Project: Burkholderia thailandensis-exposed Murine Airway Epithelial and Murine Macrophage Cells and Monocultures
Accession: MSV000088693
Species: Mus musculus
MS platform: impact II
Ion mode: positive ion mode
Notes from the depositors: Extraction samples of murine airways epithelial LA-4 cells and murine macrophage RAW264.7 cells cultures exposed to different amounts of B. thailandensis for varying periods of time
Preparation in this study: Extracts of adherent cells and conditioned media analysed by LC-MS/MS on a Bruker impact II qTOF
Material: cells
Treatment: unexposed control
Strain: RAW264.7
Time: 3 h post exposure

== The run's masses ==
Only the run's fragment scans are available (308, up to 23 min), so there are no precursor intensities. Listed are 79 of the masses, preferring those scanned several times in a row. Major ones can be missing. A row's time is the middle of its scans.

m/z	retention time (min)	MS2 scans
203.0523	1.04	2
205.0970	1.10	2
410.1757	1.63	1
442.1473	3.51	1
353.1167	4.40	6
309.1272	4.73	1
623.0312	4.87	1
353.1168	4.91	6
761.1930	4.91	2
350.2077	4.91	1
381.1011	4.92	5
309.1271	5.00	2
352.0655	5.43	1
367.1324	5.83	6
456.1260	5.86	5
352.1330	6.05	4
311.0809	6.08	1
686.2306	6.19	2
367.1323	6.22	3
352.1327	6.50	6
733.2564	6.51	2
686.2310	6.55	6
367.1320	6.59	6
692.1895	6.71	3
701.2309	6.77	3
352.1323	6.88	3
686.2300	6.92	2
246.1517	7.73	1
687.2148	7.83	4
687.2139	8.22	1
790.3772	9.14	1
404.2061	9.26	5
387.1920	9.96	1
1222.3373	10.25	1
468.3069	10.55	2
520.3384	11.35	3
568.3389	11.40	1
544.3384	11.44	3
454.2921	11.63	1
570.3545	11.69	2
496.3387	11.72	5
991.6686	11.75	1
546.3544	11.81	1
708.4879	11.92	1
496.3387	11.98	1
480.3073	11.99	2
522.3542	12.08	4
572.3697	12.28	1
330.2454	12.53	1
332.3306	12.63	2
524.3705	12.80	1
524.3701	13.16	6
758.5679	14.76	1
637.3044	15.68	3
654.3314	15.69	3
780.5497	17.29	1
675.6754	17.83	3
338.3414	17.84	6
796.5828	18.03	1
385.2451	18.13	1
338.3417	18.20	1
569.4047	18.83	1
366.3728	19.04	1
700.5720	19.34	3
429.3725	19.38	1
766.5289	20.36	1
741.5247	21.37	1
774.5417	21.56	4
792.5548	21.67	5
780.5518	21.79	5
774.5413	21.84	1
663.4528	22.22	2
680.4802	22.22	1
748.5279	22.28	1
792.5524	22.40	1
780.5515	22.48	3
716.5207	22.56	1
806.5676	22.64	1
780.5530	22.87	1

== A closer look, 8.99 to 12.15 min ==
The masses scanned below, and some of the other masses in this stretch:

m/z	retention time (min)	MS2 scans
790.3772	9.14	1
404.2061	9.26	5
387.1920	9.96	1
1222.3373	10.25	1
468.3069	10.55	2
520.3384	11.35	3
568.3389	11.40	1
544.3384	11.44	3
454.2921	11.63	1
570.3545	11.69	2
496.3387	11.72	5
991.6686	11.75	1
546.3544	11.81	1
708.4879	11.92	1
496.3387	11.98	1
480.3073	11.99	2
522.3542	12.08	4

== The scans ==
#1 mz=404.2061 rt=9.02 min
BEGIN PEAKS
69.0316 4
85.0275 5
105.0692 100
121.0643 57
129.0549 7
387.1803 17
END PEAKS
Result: Ion C22H30NO6+, likely [M+NH4]+ of C22H26O6; structure open.
Structure candidates for C22H26O6 [M+NH4]+, most likely first: 0.47 Cc1ccc(C2OC3COC(c4ccc(C)cc4)OC3C(C(O)CO)O2)cc1 | 0.09 Cc1ccc(C2OCC(C(O)C(O)C3COC(c4ccc(C)cc4)O3)O2)cc1 | 0.04 Cc1ccccc1C1OC2COC(c3ccccc3C)OC2C(C(O)CO)O1 | 0.03 Cc1ccc(C2OCC(C3OC(c4ccc(C)cc4)OC3C(O)CO)O2)cc1 | 0.37 something else
Peaks: 85.0275 = C4H5O2+ | 105.0692 = C8H9+ | 121.0643 = C8H9O+

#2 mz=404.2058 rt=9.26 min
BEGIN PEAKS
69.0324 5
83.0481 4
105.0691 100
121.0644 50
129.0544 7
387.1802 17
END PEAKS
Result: Ion C22H30NO6+, likely [M+NH4]+ of C22H26O6; structure open.
Structure candidates for C22H26O6 [M+NH4]+, most likely first: 0.47 Cc1ccc(C2OC3COC(c4ccc(C)cc4)OC3C(C(O)CO)O2)cc1 | 0.09 Cc1ccc(C2OCC(C(O)C(O)C3COC(c4ccc(C)cc4)O3)O2)cc1 | 0.04 Cc1ccccc1C1OC2COC(c3ccccc3C)OC2C(C(O)CO)O1 | 0.03 Cc1ccc(C2OCC(C3OC(c4ccc(C)cc4)OC3C(O)CO)O2)cc1 | 0.37 something else
Peaks: 69.0324 = C4H5O+ | 83.0481 = C5H7O+ | 105.0691 = C8H9+ | 121.0644 = C8H9O+ | 129.0544 = C6H9O3+

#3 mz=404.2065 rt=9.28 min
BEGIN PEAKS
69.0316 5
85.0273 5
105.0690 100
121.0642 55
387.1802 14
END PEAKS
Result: Ion C22H30NO6+, likely [M+NH4]+ of C22H26O6; structure open.
Structure candidates for C22H26O6 [M+NH4]+, most likely first: 0.47 Cc1ccc(C2OC3COC(c4ccc(C)cc4)OC3C(C(O)CO)O2)cc1 | 0.09 Cc1ccc(C2OCC(C(O)C(O)C3COC(c4ccc(C)cc4)O3)O2)cc1 | 0.04 Cc1ccccc1C1OC2COC(c3ccccc3C)OC2C(C(O)CO)O1 | 0.03 Cc1ccc(C2OCC(C3OC(c4ccc(C)cc4)OC3C(O)CO)O2)cc1 | 0.37 something else
Peaks: 85.0273 = C4H5O2+ | 105.0690 = C8H9+ | 121.0642 = C8H9O+

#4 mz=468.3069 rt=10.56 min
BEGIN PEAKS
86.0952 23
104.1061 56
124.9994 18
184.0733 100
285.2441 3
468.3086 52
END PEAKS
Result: Fragments are those of a lysophosphatidylcholine. Mass fits LPC 14:0, C22H46NO7P, as [M+H]+.
Peaks: 86.0952 = C5H12N+ | 104.1061 = C5H14NO+ | 124.9994 = C2H6O4P+ | 468.3086 = C22H47NO7P+ precursor

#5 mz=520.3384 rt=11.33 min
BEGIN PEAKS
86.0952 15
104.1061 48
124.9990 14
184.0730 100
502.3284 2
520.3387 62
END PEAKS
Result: [M+H]+ of LPC 18:2, C26H50NO7P (rule-based lipid annotation).
Peaks: 86.0952 = C5H12N+ | 104.1061 = C5H14NO+ | 124.9990 = C2H6O4P+ | 520.3387 = C26H51NO7P+ precursor

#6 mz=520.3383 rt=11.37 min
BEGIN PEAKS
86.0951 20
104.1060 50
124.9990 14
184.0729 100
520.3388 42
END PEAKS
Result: lysophosphatidylcholine; LPC 18:2; C26H50NO7P; [M+H]+.
Peaks: 86.0951 = C5H12N+ | 104.1060 = C5H14NO+ | 124.9990 = C2H6O4P+ | 520.3388 = C26H51NO7P+ precursor

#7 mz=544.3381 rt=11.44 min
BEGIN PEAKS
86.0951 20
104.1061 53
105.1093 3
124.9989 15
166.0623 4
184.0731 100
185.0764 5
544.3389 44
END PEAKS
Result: Lipid: LPC 20:4 (C28H50NO7P, [M+H]+).
Peaks: 86.0951 = C5H12N+ | 104.1061 = C5H14NO+ | 124.9989 = C2H6O4P+ | 544.3389 = C28H51NO7P+ precursor

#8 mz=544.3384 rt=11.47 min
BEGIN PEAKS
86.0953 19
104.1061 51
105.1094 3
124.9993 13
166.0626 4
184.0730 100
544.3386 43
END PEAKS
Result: Fragments are those of a lysophosphatidylcholine. Mass fits LPC 20:4, C28H50NO7P, as [M+H]+.
Peaks: 86.0953 = C5H12N+ | 104.1061 = C5H14NO+ | 124.9993 = C2H6O4P+ | 544.3386 = C28H51NO7P+ precursor

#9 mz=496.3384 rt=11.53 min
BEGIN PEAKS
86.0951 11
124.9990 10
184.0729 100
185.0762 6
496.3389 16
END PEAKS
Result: The ion is C24H51NO7P+. Class: Glycerophospholipids.
Peaks: 86.0951 = C5H12N+ | 124.9990 = C2H6O4P+ | 496.3389 = C24H51NO7P+ precursor

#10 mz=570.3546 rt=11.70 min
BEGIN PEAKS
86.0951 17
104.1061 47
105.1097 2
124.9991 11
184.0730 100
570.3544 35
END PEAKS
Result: LPC 22:5, C30H52NO7P, [M+H]+; lysophosphatidylcholine by its class-specific fragments.
Peaks: 86.0951 = C5H12N+ | 104.1061 = C5H14NO+ | 124.9991 = C2H6O4P+ | 570.3544 = C30H53NO7P+ precursor

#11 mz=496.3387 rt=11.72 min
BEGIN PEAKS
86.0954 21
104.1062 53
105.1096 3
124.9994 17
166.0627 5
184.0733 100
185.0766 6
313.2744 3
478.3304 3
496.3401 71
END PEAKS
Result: Fragments are those of a lysophosphatidylcholine. Mass fits LPC 16:0, C24H50NO7P, as [M+H]+.
Peaks: 86.0954 = C5H12N+ | 104.1062 = C5H14NO+ | 124.9994 = C2H6O4P+ | 496.3401 = C24H51NO7P+ precursor

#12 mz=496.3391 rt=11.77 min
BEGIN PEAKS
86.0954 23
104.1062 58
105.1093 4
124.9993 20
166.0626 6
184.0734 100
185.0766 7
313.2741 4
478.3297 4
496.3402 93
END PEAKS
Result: Fragments are those of a lysophosphatidylcholine. Mass fits LPC 16:0, C24H50NO7P, as [M+H]+. The spectrum gives chain length, not branching or attachment site.
Peaks: 86.0954 = C5H12N+ | 104.1062 = C5H14NO+ | 124.9993 = C2H6O4P+ | 496.3402 = C24H51NO7P+ precursor

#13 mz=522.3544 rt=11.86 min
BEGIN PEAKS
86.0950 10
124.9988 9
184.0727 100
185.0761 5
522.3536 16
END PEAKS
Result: The ion is C26H53NO7P+. Class: Glycerophospholipids.
Peaks: 86.0950 = C5H12N+ | 124.9988 = C2H6O4P+ | 522.3536 = C26H53NO7P+ precursor

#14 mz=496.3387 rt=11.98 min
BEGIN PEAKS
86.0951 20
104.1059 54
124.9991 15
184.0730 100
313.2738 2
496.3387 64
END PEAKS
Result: Lipid: LPC 16:0 (C24H50NO7P, [M+H]+).
Peaks: 86.0951 = C5H12N+ | 104.1059 = C5H14NO+ | 124.9991 = C2H6O4P+ | 496.3387 = C24H51NO7P+ precursor

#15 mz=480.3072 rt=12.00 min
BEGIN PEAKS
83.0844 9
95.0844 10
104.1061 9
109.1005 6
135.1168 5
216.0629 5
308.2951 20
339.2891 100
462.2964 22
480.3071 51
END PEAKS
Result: lysophosphatidylethanolamine; LPE 18:1; C23H46NO7P; [M+H]+. Double-bond position and branching are not determined.
Peaks: 83.0844 = C6H11+ | 95.0844 = C7H11+ | 109.1005 = C8H13+ | 135.1168 = C10H15+ | 462.2964 = C23H45NO6P+ loss of H2O | 480.3071 = C23H47NO7P+ precursor

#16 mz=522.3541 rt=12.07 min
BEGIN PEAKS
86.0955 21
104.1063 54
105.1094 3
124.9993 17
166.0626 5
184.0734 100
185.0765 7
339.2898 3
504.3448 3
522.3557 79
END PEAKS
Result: Lipid: LPC 18:1 (C26H52NO7P, [M+H]+).
Peaks: 86.0955 = C5H12N+ | 104.1063 = C5H14NO+ | 124.9993 = C2H6O4P+ | 522.3557 = C26H53NO7P+ precursor

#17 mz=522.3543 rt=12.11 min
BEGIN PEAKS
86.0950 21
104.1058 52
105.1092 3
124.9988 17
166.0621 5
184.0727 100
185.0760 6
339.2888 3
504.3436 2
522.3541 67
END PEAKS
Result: Lipid: LPC 18:1 (C26H52NO7P, [M+H]+).
Peaks: 86.0950 = C5H12N+ | 104.1058 = C5H14NO+ | 124.9988 = C2H6O4P+ | 166.0621 = C5H13NO3P+ | 522.3541 = C26H53NO7P+ precursor

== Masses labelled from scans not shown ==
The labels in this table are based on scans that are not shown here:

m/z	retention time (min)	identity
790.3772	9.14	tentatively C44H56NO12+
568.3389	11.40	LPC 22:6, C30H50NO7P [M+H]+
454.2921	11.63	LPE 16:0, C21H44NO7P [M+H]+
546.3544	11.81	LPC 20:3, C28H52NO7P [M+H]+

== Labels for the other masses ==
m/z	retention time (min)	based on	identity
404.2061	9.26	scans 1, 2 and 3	probably C22H26O6 [M+NH4]+
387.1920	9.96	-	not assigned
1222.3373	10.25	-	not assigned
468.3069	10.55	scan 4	LPC 14:0, C22H46NO7P [M+H]+
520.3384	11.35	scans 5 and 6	LPC 18:2, C26H50NO7P [M+H]+
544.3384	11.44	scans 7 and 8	LPC 20:4, C28H50NO7P [M+H]+
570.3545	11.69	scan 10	LPC 22:5, C30H52NO7P [M+H]+
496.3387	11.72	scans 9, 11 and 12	LPC 16:0, C24H50NO7P [M+H]+
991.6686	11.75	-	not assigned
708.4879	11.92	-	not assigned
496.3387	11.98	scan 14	LPC 16:0, C24H50NO7P [M+H]+
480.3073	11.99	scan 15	LPE 18:1, C23H46NO7P [M+H]+
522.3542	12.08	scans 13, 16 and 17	LPC 18:1, C26H52NO7P [M+H]+